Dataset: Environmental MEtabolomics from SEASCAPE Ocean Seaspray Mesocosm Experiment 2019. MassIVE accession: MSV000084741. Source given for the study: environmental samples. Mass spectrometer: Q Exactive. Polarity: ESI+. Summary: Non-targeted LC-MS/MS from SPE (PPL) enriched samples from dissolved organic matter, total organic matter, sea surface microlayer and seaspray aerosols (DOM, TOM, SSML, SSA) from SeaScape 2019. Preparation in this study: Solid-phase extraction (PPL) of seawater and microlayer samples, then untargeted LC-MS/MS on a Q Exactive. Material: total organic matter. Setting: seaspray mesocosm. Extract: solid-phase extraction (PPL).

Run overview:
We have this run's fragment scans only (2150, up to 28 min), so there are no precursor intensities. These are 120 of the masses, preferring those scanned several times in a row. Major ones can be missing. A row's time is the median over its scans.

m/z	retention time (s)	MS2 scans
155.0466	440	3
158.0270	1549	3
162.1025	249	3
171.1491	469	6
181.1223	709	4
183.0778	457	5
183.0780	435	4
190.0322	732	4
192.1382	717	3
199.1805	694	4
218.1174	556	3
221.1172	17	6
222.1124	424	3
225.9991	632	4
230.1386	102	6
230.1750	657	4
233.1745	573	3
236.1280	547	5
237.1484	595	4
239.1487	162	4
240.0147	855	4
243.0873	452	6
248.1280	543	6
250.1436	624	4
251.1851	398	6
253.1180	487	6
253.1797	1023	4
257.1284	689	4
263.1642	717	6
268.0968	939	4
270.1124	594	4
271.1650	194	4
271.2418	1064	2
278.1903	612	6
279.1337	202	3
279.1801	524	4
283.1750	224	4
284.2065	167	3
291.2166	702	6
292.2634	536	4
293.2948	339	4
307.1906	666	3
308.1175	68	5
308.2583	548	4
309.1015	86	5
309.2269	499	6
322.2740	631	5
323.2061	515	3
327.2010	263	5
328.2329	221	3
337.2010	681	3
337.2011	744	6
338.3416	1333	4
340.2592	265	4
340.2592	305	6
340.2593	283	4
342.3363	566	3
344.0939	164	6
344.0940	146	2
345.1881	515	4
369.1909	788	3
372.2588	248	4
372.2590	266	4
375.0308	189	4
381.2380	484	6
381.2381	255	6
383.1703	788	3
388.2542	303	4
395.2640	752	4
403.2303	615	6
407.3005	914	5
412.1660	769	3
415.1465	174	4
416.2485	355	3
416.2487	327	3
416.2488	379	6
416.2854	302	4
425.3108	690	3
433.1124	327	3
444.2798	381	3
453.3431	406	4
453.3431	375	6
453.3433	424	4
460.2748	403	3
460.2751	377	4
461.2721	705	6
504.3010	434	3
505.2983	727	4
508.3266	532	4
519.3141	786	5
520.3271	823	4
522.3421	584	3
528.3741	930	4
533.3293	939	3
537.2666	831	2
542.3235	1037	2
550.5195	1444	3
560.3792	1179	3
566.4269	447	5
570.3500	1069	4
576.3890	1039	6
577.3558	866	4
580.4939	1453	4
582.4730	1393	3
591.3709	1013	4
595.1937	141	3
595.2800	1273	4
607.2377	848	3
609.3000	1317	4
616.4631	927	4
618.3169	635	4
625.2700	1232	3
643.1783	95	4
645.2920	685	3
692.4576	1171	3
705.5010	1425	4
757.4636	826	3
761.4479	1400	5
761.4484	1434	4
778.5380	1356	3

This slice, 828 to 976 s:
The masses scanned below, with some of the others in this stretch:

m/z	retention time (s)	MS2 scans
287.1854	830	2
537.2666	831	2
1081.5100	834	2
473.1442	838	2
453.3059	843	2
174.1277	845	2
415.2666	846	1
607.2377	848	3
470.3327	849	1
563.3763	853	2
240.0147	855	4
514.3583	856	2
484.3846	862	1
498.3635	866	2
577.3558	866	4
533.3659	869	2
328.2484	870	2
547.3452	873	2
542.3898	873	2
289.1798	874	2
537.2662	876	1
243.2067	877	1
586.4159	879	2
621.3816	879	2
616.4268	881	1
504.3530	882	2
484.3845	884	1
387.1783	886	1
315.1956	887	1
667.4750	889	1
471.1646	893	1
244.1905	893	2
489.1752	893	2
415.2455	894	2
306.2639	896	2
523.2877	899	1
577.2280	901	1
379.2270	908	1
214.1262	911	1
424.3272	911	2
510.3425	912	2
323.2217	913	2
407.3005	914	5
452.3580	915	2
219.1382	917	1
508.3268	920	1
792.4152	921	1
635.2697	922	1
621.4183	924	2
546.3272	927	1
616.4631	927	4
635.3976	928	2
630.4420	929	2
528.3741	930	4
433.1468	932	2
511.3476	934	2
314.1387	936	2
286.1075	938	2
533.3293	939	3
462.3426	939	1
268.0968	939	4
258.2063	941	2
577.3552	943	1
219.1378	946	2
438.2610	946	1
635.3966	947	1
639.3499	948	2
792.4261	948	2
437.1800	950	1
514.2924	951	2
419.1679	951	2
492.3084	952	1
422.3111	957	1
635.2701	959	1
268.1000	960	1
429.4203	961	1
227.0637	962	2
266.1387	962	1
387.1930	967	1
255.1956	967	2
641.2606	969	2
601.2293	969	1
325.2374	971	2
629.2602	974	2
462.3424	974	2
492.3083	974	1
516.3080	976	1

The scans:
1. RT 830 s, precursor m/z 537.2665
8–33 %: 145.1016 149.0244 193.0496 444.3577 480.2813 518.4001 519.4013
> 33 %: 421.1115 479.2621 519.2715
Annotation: Tentative composition C26H42NaO10+. This ion alone may not settle the call.

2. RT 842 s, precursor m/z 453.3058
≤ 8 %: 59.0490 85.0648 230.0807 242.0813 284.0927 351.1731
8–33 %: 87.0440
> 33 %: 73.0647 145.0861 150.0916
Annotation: Tentative composition C22H45O9+. This ion alone may not settle the call.
Peak assignments: 145.0861 C7H13O3+; 87.0440 C4H7O2+; 73.0647 C4H9O+; 59.0490 C3H7O+

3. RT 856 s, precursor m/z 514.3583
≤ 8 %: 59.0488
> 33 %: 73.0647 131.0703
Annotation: Formula candidates: C24H52NO10+, score 0.68. If right, neutral C24H48O10, [M+NH4]+. If C24H52NO10+: assigned product ions: 131.0703 C6H11O3+, 73.0647 C4H9O+.

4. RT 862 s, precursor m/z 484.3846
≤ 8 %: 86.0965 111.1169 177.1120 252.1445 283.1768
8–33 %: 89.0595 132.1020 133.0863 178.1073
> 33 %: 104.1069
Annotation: Composition C24H54NO8+; not identified further. This scan alone may not settle the call.
Peak assignments: 178.1073 C7H16NO4+; 133.0863 C6H13O3+; 89.0595 C4H9O2+

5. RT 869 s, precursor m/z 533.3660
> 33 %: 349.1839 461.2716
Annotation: C26H54NaO9+; most likely C26H54O9 as [M+Na]+. No structure assigned. This ion alone may not settle the call.
Peak assignments: 461.2716 C21H42NaO9+ (loss of C5H12); 349.1839 C14H30NaO8+

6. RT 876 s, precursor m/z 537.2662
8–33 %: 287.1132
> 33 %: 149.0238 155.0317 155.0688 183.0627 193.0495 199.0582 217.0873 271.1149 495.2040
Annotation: C26H42NaO10+; most likely C26H42O10 as [M+Na]+. No structure assigned. This ion alone may not settle the call.
Peak assignments: 287.1132 C13H19O7+; 271.1149 C11H20NaO6+; 199.0582 C7H12NaO5+; 193.0495 C10H9O4+; 183.0627 C7H12NaO4+; 155.0688 C6H12NaO3+; 155.0317 C5H8NaO4+; 149.0238 C8H5O3+

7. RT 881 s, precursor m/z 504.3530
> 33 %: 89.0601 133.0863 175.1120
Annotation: Tentative composition C26H50NO8+.
Candidates for C26H46O8 [M+NH4]+, with the chance of each: CCCCCCOCCOCCOCCOCCOCCOCCOCCOc1ccccc1, p=0.10; not listed, p=0.90
Peak assignments: 175.1120 C12H15O+; 133.0863 C6H13O3+; 89.0601 C4H9O2+

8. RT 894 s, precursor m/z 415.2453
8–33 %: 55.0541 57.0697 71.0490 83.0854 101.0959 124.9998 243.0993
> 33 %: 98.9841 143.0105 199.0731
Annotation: C18H40O8P+; most likely C18H39O8P as [M+H]+. No structure assigned. Likely class: Organic phosphoric acids and derivatives.
Peak assignments: 243.0993 C8H20O6P+; 199.0731 C6H16O5P+; 143.0105 C2H8O5P+; 124.9998 C2H6O4P+; 101.0959 C6H13O+; 98.9841 H4O4P+; 83.0854 C6H11+; 71.0490 C4H7O+; 57.0697 C4H9+; 55.0541 C4H7+

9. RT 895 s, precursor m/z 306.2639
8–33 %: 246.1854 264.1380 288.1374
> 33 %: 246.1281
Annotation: Tentative composition C16H36NO4+. This scan alone may not settle the call.

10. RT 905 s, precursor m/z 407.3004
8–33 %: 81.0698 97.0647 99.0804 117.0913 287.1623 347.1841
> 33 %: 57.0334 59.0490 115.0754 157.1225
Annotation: [M+H]+ of C21H42O7; best candidate, uncertain: C=CCOCC(C)OCC(C)OCC(C)OCC(C)OCC(C)OCC(C)O. Likely class: Organooxygen compounds.
Candidates for C21H42O7 [M+H]+, with the chance of each: C=CCOCC(C)OCC(C)OCC(C)OCC(C)OCC(C)OCC(C)O, p=0.53; not listed, p=0.47
Peak assignments: 157.1225 C9H17O2+; 117.0913 C6H13O2+; 115.0754 C6H11O2+; 99.0804 C6H11O+; 97.0647 C6H9O+; 81.0698 C6H9+; 59.0490 C3H7O+; 57.0334 C3H5O+

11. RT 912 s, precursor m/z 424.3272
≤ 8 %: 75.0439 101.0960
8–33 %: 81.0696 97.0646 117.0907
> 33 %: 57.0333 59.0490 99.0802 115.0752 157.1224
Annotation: Comes out with scan 10, and together they fit one molecule, C21H42O7, as [M+H]+ there and [M+NH4]+ here. [M+NH4]+ of C21H42O7; best candidate, uncertain: C=CCOCC(C)OCC(C)OCC(C)OCC(C)OCC(C)OCC(C)O. Likely class: Organooxygen compounds.
Candidates for C21H42O7 [M+NH4]+, with the chance of each: C=CCOCC(C)OCC(C)OCC(C)OCC(C)OCC(C)OCC(C)O, p=0.62; C=CCOC(C)COC(C)COC(C)COC(C)COC(C)COC(C)CO (in silico), p=0.03; not listed, p=0.35
Peak assignments: 157.1224 C9H17O2+; 117.0907 C6H13O2+; 115.0752 C6H11O2+; 101.0960 C6H13O+; 99.0802 C6H11O+; 97.0646 C6H9O+; 81.0696 C6H9+; 75.0439 C3H7O2+; 59.0490 C3H7O+; 57.0333 C3H5O+

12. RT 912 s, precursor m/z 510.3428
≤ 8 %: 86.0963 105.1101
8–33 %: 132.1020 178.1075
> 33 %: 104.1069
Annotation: [M+H]+ of C28H47NO7; a weak lead is LDGCC 18:4, CCC=CCC=CCC=CCC=CCCCCC(=O)OCC(O)COC(OCC[N+](C)(C)C)C(=O)[O-] or something close to it. Likely class: Fatty Acyls.
Peak assignments: 178.1075 C7H16NO4+; 132.1020 C6H14NO2+; 104.1069 C5H14NO+

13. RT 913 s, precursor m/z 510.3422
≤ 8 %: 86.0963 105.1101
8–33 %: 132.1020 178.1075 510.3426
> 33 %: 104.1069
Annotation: [M+H]+ of C28H47NO7; a weak lead is LDGCC 18:4, CCC=CCC=CCC=CCC=CCCCCC(=O)OCC(O)COC(OCC[N+](C)(C)C)C(=O)[O-] or something close to it. Likely class: Fatty Acyls.
Peak assignments: 510.3426 precursor; 178.1075 C7H16NO4+; 132.1020 C6H14NO2+; 104.1069 C5H14NO+; 86.0963 C5H12N+

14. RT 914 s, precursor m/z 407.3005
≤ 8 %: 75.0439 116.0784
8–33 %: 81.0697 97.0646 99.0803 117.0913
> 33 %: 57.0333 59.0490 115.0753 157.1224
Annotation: [M+H]+ of C21H42O7; best candidate, uncertain: C=CCOCC(C)OCC(C)OCC(C)OCC(C)OCC(C)OCC(C)O. Likely class: Organooxygen compounds.
Candidates for C21H42O7 [M+H]+, with the chance of each: C=CCOCC(C)OCC(C)OCC(C)OCC(C)OCC(C)OCC(C)O, p=0.55; not listed, p=0.45
Peak assignments: 157.1224 C9H17O2+; 117.0913 C6H13O2+; 115.0753 C6H11O2+; 99.0803 C6H11O+; 97.0646 C6H9O+; 81.0697 C6H9+; 75.0439 C3H7O2+; 59.0490 C3H7O+; 57.0333 C3H5O+

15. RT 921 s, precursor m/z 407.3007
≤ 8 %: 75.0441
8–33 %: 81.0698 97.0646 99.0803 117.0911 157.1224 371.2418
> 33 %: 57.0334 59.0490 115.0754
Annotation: [M+H]+ of C21H42O7; best candidate, uncertain: C=CCOCC(C)OCC(C)OCC(C)OCC(C)OCC(C)OCC(C)O. Likely class: Organooxygen compounds.
Candidates for C21H42O7 [M+H]+, with the chance of each: C=CCOCC(C)OCC(C)OCC(C)OCC(C)OCC(C)OCC(C)O, p=0.54; not listed, p=0.46
Peak assignments: 157.1224 C9H17O2+; 117.0911 C6H13O2+; 115.0754 C6H11O2+; 99.0803 C6H11O+; 97.0646 C6H9O+; 81.0698 C6H9+; 75.0441 C3H7O2+; 59.0490 C3H7O+; 57.0334 C3H5O+

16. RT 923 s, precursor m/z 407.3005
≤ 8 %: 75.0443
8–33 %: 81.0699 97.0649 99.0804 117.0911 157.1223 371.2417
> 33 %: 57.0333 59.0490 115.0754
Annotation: [M+H]+ of C21H42O7; best candidate, uncertain: C=CCOCC(C)OCC(C)OCC(C)OCC(C)OCC(C)OCC(C)O. Likely class: Organooxygen compounds.
Candidates for C21H42O7 [M+H]+, with the chance of each: C=CCOCC(C)OCC(C)OCC(C)OCC(C)OCC(C)OCC(C)O, p=0.54; not listed, p=0.46
Peak assignments: 157.1223 C9H17O2+; 117.0911 C6H13O2+; 115.0754 C6H11O2+; 99.0804 C6H11O+; 97.0649 C6H9O+; 81.0699 C6H9+; 75.0443 C3H7O2+; 59.0490 C3H7O+; 57.0333 C3H5O+

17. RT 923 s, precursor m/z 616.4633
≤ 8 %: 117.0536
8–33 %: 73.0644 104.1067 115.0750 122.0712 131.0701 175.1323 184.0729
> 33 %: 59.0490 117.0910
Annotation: [M+NH4]+ of C30H62O11, probably PPG (10), CC(O)COC(C)COC(C)COC(C)COC(C)COC(C)COC(C)COC(C)COC(C)COC(C)CO. Likely class: Organooxygen compounds.
Candidates for C30H62O11 [M+NH4]+, with the chance of each: PPG (10), CC(O)COC(C)COC(C)COC(C)COC(C)COC(C)COC(C)COC(C)COC(C)COC(C)CO, p=0.77; CC(O)COC(C)COC(C)COC(C)COC(C)COCC(C)OCC(C)OCC(C)OCC(C)OCC(C)O, p=0.06; not listed, p=0.17
Peak assignments: 175.1323 C9H19O3+; 131.0701 C6H11O3+; 117.0910 C6H13O2+; 117.0536 C5H9O3+; 115.0750 C6H11O2+; 73.0644 C4H9O+; 59.0490 C3H7O+

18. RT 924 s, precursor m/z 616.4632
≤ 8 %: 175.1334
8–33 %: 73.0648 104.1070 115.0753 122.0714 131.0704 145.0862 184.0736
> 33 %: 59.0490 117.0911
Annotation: [M+NH4]+ of C30H62O11, probably PPG (10), CC(O)COC(C)COC(C)COC(C)COC(C)COC(C)COC(C)COC(C)COC(C)COC(C)CO. Likely class: Organooxygen compounds.
Candidates for C30H62O11 [M+NH4]+, with the chance of each: PPG (10), CC(O)COC(C)COC(C)COC(C)COC(C)COC(C)COC(C)COC(C)COC(C)COC(C)CO, p=0.74; CC(O)COC(C)COC(C)COC(C)COC(C)COCC(C)OCC(C)OCC(C)OCC(C)OCC(C)O, p=0.06; not listed, p=0.20
Peak assignments: 175.1334 C9H19O3+; 145.0862 C7H13O3+; 131.0704 C6H11O3+; 117.0911 C6H13O2+; 115.0753 C6H11O2+; 73.0648 C4H9O+; 59.0490 C3H7O+

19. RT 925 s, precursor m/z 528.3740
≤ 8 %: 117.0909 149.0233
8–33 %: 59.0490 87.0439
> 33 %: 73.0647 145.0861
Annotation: C25H54NO10+; most likely C25H50O10 as [M+NH4]+. No structure assigned.
Peak assignments: 145.0861 C7H13O3+; 117.0909 C6H13O2+; 87.0439 C4H7O2+; 73.0647 C4H9O+; 59.0490 C3H7O+

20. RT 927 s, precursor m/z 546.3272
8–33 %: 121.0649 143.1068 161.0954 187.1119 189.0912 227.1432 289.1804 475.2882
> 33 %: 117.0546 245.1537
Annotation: C27H48NO10+; most likely C27H44O10 as [M+NH4]+. No structure assigned.
Peak assignments: 289.1804 C18H25O3+; 245.1537 C16H21O2+; 227.1432 C16H19O+; 189.0912 C12H13O2+; 187.1119 C13H15O+; 161.0954 C11H13O+; 143.1068 C8H15O2+; 121.0649 C8H9O+; 117.0546 C5H9O3+

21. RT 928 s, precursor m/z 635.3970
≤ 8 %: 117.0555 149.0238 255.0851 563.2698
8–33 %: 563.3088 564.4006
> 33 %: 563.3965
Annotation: Composition C30H60NaO12+; not identified further. This scan alone may not settle the call.

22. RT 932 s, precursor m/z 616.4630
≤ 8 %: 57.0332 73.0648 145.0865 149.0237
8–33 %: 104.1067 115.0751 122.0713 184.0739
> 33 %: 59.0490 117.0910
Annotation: [M+NH4]+ of C30H62O11, probably PPG (10), CC(O)COC(C)COC(C)COC(C)COC(C)COC(C)COC(C)COC(C)COC(C)COC(C)CO. Likely class: Organooxygen compounds.
Candidates for C30H62O11 [M+NH4]+, with the chance of each: PPG (10), CC(O)COC(C)COC(C)COC(C)COC(C)COC(C)COC(C)COC(C)COC(C)COC(C)CO, p=0.75; CC(O)COC(C)COC(C)COC(C)COC(C)COCC(C)OCC(C)OCC(C)OCC(C)OCC(C)O, p=0.06; not listed, p=0.19
Peak assignments: 149.0237 C8H5O3+; 145.0865 C7H13O3+; 117.0910 C6H13O2+; 115.0751 C6H11O2+; 73.0648 C4H9O+; 59.0490 C3H7O+; 57.0332 C3H5O+

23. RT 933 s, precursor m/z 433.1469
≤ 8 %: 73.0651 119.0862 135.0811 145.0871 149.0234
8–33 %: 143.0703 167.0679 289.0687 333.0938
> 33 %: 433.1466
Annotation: Tentative composition C20H26NaO9+.
Peak assignments: 433.1466 precursor; 333.0938 C15H18NaO7+; 289.0687 C13H14NaO6+; 167.0679 C7H12NaO3+; 149.0234 C8H5O3+; 143.0703 C7H11O3+; 135.0811 C9H11O+; 119.0862 C9H11+; 73.0651 C4H9O+

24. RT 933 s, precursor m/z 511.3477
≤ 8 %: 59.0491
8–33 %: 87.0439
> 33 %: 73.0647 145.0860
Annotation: Elutes with scan 19, and together they fit one molecule, C25H50O10, as [M+NH4]+ there and [M+H]+ here. That would make the ion C25H51O10+.
Peak assignments: 145.0860 C7H13O3+; 87.0439 C4H7O2+; 73.0647 C4H9O+; 59.0491 C3H7O+

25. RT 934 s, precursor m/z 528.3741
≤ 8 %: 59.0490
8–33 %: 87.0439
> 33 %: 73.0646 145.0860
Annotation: C25H54NO10+; most likely C25H50O10 as [M+NH4]+. No structure assigned.
Peak assignments: 145.0860 C7H13O3+; 87.0439 C4H7O2+; 73.0646 C4H9O+

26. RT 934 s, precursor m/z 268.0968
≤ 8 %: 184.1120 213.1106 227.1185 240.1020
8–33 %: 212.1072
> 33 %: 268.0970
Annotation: Composition C16H14NO3+; not identified further. Likely class: Coumarins and derivatives.
Peak assignments: 268.0970 precursor; 240.1020 C15H14NO2+ (loss of CO); 212.1072 C14H14NO+ (loss of C2O2); 184.1120 C13H14N+ (loss of C3O3)

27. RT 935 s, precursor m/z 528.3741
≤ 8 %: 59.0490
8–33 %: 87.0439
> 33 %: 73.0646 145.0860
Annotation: C25H54NO10+; most likely C25H50O10 as [M+NH4]+. No structure assigned.
Peak assignments: 145.0860 C7H13O3+; 87.0439 C4H7O2+; 73.0646 C4H9O+

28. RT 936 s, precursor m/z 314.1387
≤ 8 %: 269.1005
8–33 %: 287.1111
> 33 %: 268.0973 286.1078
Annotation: [M+H]+ of C18H19NO4, probably Coumarin 314, CCOC(=O)c1cc2cc3c4c(c2oc1=O)CCCN4CCC3. Likely class: Coumarins and derivatives.
Candidates for C18H19NO4 [M+H]+, with the chance of each: Coumarin 314, CCOC(=O)c1cc2cc3c4c(c2oc1=O)CCCN4CCC3, p=0.86; not listed, p=0.14
Peak assignments: 286.1078 C16H16NO4+ (loss of C2H4); 268.0973 C16H14NO3+ (loss of C2H6O)

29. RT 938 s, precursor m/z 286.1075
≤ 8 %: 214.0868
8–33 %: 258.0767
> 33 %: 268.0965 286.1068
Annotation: [M+H]+ of C16H15NO4, probably Coumarin 343, O=C(O)c1cc2cc3c4c(c2oc1=O)CCCN4CCC3. Likely class: Coumarins and derivatives.
Candidates for C16H15NO4 [M+H]+, with the chance of each: Coumarin 343, O=C(O)c1cc2cc3c4c(c2oc1=O)CCCN4CCC3, p=0.80; not listed, p=0.20
Peak assignments: 286.1068 precursor; 268.0965 C16H14NO3+ (loss of H2O); 258.0767 C14H12NO4+ (loss of C2H4); 214.0868 C13H12NO2+ (loss of C3H4O2)

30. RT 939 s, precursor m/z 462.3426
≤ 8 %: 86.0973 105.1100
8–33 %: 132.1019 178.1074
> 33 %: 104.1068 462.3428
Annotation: [M+H]+ of C24H47NO7; a weak lead is LDGCC 14:0, CCCCCCCCCCCCCC(=O)OCC(O)COC(OCC[N+](C)(C)C)C(=O)[O-] or something close to it.
Peak assignments: 462.3428 precursor; 178.1074 C7H16NO4+; 132.1019 C6H14NO2+; 104.1068 C5H14NO+

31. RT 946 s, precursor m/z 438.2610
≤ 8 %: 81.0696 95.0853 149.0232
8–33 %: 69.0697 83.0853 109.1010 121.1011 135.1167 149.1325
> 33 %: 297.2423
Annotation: Fragments are those of a lysophosphatidylethanolamine. Mass fits LPE 15:1, C20H40NO7P, as [M+H]+.
Peak assignments: 297.2423 C18H33O3+; 149.1325 C11H17+; 149.0232 C8H5O3+; 135.1167 C10H15+; 121.1011 C9H13+; 109.1010 C8H13+; 95.0853 C7H11+; 83.0853 C6H11+; 81.0696 C6H9+; 69.0697 C5H9+

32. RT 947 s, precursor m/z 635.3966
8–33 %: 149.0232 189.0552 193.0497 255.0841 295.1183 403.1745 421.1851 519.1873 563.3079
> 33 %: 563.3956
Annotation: Composition C30H60NaO12+; not identified further. This ion alone may not settle the call.

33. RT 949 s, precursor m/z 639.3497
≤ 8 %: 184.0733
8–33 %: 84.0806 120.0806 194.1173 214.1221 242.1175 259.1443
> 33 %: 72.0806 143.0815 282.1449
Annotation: By mass alone: 143.0815 C6H11N2O2+, 120.0806 C8H10N+, 84.0806 C5H10N+, 72.0806 C4H10N+. Commonly read as 120.0806 (phenylalanine immonium), though other structures fit.

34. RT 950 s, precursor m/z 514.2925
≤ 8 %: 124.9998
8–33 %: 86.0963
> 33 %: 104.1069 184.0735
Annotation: Level 3: LPC 18:5 | C26H44NO7P | [M+H]+. The chain is known only by its carbons and double bonds.
Peak assignments: 184.0735 C5H15NO4P+; 124.9998 C2H6O4P+; 104.1069 C5H14NO+; 86.0963 C5H12N+

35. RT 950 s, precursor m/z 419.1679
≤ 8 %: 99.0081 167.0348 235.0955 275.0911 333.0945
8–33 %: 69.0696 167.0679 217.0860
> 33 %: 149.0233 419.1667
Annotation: By mass alone: 99.0081 C4H3O3+, 69.0696 C5H9+.

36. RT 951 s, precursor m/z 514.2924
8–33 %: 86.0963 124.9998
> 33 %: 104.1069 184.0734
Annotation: Probably LPC 18:5, C26H44NO7P, as [M+H]+.
Peak assignments: 184.0734 C5H15NO4P+; 124.9998 C2H6O4P+; 104.1069 C5H14NO+; 86.0963 C5H12N+

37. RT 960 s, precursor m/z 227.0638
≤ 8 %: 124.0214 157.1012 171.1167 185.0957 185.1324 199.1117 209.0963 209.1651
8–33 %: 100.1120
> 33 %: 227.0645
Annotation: Unknown.

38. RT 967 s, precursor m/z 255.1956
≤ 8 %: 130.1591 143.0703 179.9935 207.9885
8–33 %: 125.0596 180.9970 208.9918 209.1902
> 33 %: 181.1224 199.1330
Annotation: C15H27O3+; most likely C15H26O3 as [M+H]+. No structure assigned.
Peak assignments: 209.1902 C14H25O+ (loss of CH2O2); 199.1330 C11H19O3+ (loss of C4H8); 181.1224 C11H17O2+ (loss of C4H10O); 143.0703 C7H11O3+; 125.0596 C7H9O2+

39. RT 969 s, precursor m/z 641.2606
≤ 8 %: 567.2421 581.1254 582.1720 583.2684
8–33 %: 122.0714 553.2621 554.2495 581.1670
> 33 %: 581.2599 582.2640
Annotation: Tentative composition C35H37N4O8+. This scan alone may not settle the call.

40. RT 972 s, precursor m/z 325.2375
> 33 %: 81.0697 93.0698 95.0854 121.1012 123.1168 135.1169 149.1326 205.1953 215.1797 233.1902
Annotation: Probably MG 16:3, C19H32O4, as [M+H]+.
Peak assignments: 233.1902 C16H25O+ (loss of C3H8O3); 215.1797 C16H23+; 205.1953 C15H25+; 149.1326 C11H17+; 135.1169 C10H15+; 123.1168 C9H15+; 121.1012 C9H13+; 95.0854 C7H11+; 93.0698 C7H9+; 81.0697 C6H9+

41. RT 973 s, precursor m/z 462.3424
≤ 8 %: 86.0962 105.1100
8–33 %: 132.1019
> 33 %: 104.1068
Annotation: [M+H]+ of C24H47NO7; a weak lead is LDGCC 14:0, CCCCCCCCCCCCCC(=O)OCC(O)COC(OCC[N+](C)(C)C)C(=O)[O-] or something close to it.
Peak assignments: 132.1019 C6H14NO2+; 104.1068 C5H14NO+

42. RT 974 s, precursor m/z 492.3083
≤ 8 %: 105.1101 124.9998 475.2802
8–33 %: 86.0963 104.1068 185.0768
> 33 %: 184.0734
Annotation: lysophosphatidylcholine; LPC 16:2; C24H46NO7P; [M+H]+. Double-bond position and branching are not determined.
Peak assignments: 184.0734 C5H15NO4P+; 124.9998 C2H6O4P+; 104.1068 C5H14NO+; 86.0963 C5H12N+

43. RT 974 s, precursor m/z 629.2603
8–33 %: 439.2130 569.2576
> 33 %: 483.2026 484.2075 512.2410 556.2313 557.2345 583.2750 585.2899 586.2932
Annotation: C34H37N4O8+; most likely C34H36N4O8 as [M+H]+. No structure assigned. This scan alone may not settle the call.
Peak assignments: 484.2075 C25H30N3O7+; 483.2026 C28H27N4O4+; 439.2130 C27H27N4O2+

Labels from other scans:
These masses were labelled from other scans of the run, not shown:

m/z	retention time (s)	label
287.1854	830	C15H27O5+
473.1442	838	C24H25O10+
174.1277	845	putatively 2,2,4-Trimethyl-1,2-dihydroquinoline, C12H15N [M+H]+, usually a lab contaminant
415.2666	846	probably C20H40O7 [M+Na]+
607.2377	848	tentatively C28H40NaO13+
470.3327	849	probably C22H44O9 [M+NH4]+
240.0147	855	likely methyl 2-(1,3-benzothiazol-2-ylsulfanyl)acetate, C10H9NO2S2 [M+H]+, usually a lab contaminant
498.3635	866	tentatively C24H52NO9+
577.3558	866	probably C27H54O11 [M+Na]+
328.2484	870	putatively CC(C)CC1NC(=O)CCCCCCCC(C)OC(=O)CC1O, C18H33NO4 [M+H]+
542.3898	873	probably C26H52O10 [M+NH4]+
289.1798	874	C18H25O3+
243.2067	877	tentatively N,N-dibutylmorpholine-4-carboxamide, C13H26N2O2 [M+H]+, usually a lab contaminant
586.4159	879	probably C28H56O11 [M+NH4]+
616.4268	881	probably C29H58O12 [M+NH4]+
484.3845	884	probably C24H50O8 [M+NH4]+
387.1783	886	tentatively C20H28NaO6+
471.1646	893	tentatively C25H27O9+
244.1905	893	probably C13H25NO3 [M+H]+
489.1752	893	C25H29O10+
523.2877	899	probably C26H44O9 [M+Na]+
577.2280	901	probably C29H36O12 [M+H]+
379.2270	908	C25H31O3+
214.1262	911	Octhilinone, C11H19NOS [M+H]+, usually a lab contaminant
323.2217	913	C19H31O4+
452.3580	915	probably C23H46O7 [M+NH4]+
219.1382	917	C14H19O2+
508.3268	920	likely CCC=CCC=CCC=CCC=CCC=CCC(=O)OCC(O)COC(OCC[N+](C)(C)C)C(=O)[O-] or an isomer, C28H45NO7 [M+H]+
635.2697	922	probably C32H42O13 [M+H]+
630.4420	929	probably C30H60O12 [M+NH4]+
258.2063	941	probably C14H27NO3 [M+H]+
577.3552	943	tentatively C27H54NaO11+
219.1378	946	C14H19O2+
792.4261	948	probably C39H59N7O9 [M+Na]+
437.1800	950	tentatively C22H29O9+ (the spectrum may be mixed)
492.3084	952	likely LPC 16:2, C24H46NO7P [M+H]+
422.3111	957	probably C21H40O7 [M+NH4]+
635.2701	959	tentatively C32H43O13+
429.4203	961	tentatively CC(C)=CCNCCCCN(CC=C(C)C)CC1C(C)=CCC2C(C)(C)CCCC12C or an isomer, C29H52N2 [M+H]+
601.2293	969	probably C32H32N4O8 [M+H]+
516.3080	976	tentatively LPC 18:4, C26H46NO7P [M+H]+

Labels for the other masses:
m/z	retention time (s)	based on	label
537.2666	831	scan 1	tentatively C26H42NaO10+
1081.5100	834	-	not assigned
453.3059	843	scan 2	tentatively C22H45O9+
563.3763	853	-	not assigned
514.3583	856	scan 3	not assigned
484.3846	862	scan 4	probably C24H54NO8+
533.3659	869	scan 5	probably C26H54O9 [M+Na]+
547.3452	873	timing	probably [M+Na]+ of the molecule that gives 542.3898 (C26H52O10)
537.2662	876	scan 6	probably C26H42O10 [M+Na]+
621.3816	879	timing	probably [M+Na]+ of the molecule that gives 616.4268 (C29H58O12)
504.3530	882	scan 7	tentatively C26H50NO8+
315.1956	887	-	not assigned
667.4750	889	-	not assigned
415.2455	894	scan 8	probably C18H39O8P [M+H]+
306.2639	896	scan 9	tentatively C16H36NO4+
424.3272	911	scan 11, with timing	probably [M+NH4]+ of the molecule that gives 407.3005 (tentatively C=CCOCC(C)OCC(C)OCC(C)OCC(C)OCC(C)OCC(C)O), usually a lab contaminant
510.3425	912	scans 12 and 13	tentatively LDGCC 18:4 or an isomer, C28H47NO7 [M+H]+
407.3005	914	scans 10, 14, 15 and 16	tentatively C=CCOCC(C)OCC(C)OCC(C)OCC(C)OCC(C)OCC(C)O, C21H42O7 [M+H]+, usually a lab contaminant
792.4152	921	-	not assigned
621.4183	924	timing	probably [M+Na]+ of the molecule that gives 616.4631 (likely PPG (10)), usually a lab contaminant
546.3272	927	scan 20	probably C27H44O10 [M+NH4]+
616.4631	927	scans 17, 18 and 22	likely PPG (10), C30H62O11 [M+NH4]+, usually a lab contaminant
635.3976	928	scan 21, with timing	probably [M+Na]+ of the molecule that gives 630.4420 (C30H60O12)
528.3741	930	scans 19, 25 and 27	probably C25H50O10 [M+NH4]+
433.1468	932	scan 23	tentatively C20H26NaO9+
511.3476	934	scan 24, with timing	probably [M+H]+ of the molecule that gives 528.3741 (C25H50O10)
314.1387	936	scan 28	likely Coumarin 314, C18H19NO4 [M+H]+, usually a lab contaminant
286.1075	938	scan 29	likely Coumarin 343, C16H15NO4 [M+H]+, usually a lab contaminant
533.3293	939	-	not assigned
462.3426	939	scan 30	tentatively LDGCC 14:0 or an isomer, C24H47NO7 [M+H]+
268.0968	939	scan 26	C16H14NO3+
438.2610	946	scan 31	LPE 15:1, C20H40NO7P [M+H]+
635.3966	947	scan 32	probably C30H60NaO12+
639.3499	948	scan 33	not assigned
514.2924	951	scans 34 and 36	LPC 18:5, C26H44NO7P [M+H]+
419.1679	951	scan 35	not assigned
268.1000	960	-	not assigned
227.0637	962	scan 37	not assigned
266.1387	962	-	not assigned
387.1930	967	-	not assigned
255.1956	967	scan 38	probably C15H26O3 [M+H]+
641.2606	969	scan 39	tentatively C35H37N4O8+
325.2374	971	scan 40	likely MG 16:3, C19H32O4 [M+H]+
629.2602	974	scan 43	probably C34H36N4O8 [M+H]+
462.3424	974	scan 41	tentatively LDGCC 14:0 or an isomer, C24H47NO7 [M+H]+
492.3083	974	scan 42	LPC 16:2, C24H46NO7P [M+H]+

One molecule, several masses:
- At 873 s, 2 masses probably come from one molecule, C26H52O10: 542.3898 [M+NH4]+ and 547.3452 [M+Na]+.
- At 881 s, 2 masses probably come from one molecule, C29H58O12: 616.4268 [M+NH4]+ and 621.3816 [M+Na]+.
- At 914 s, 2 masses probably come from one molecule, tentatively C=CCOCC(C)OCC(C)OCC(C)OCC(C)OCC(C)OCC(C)O (C21H42O7), usually a lab contaminant: 407.3005 [M+H]+ and 424.3272 [M+NH4]+.
- At 927 s, 2 masses probably come from one molecule, likely PPG (10) (C30H62O11), usually a lab contaminant: 616.4631 [M+NH4]+ and 621.4183 [M+Na]+.
- At 929 s, 2 masses probably come from one molecule, C30H60O12: 630.4420 [M+NH4]+ and 635.3976 [M+Na]+.
- At 930 s, 2 masses probably come from one molecule, C25H50O10: 528.3741 [M+NH4]+ and 511.3476 [M+H]+.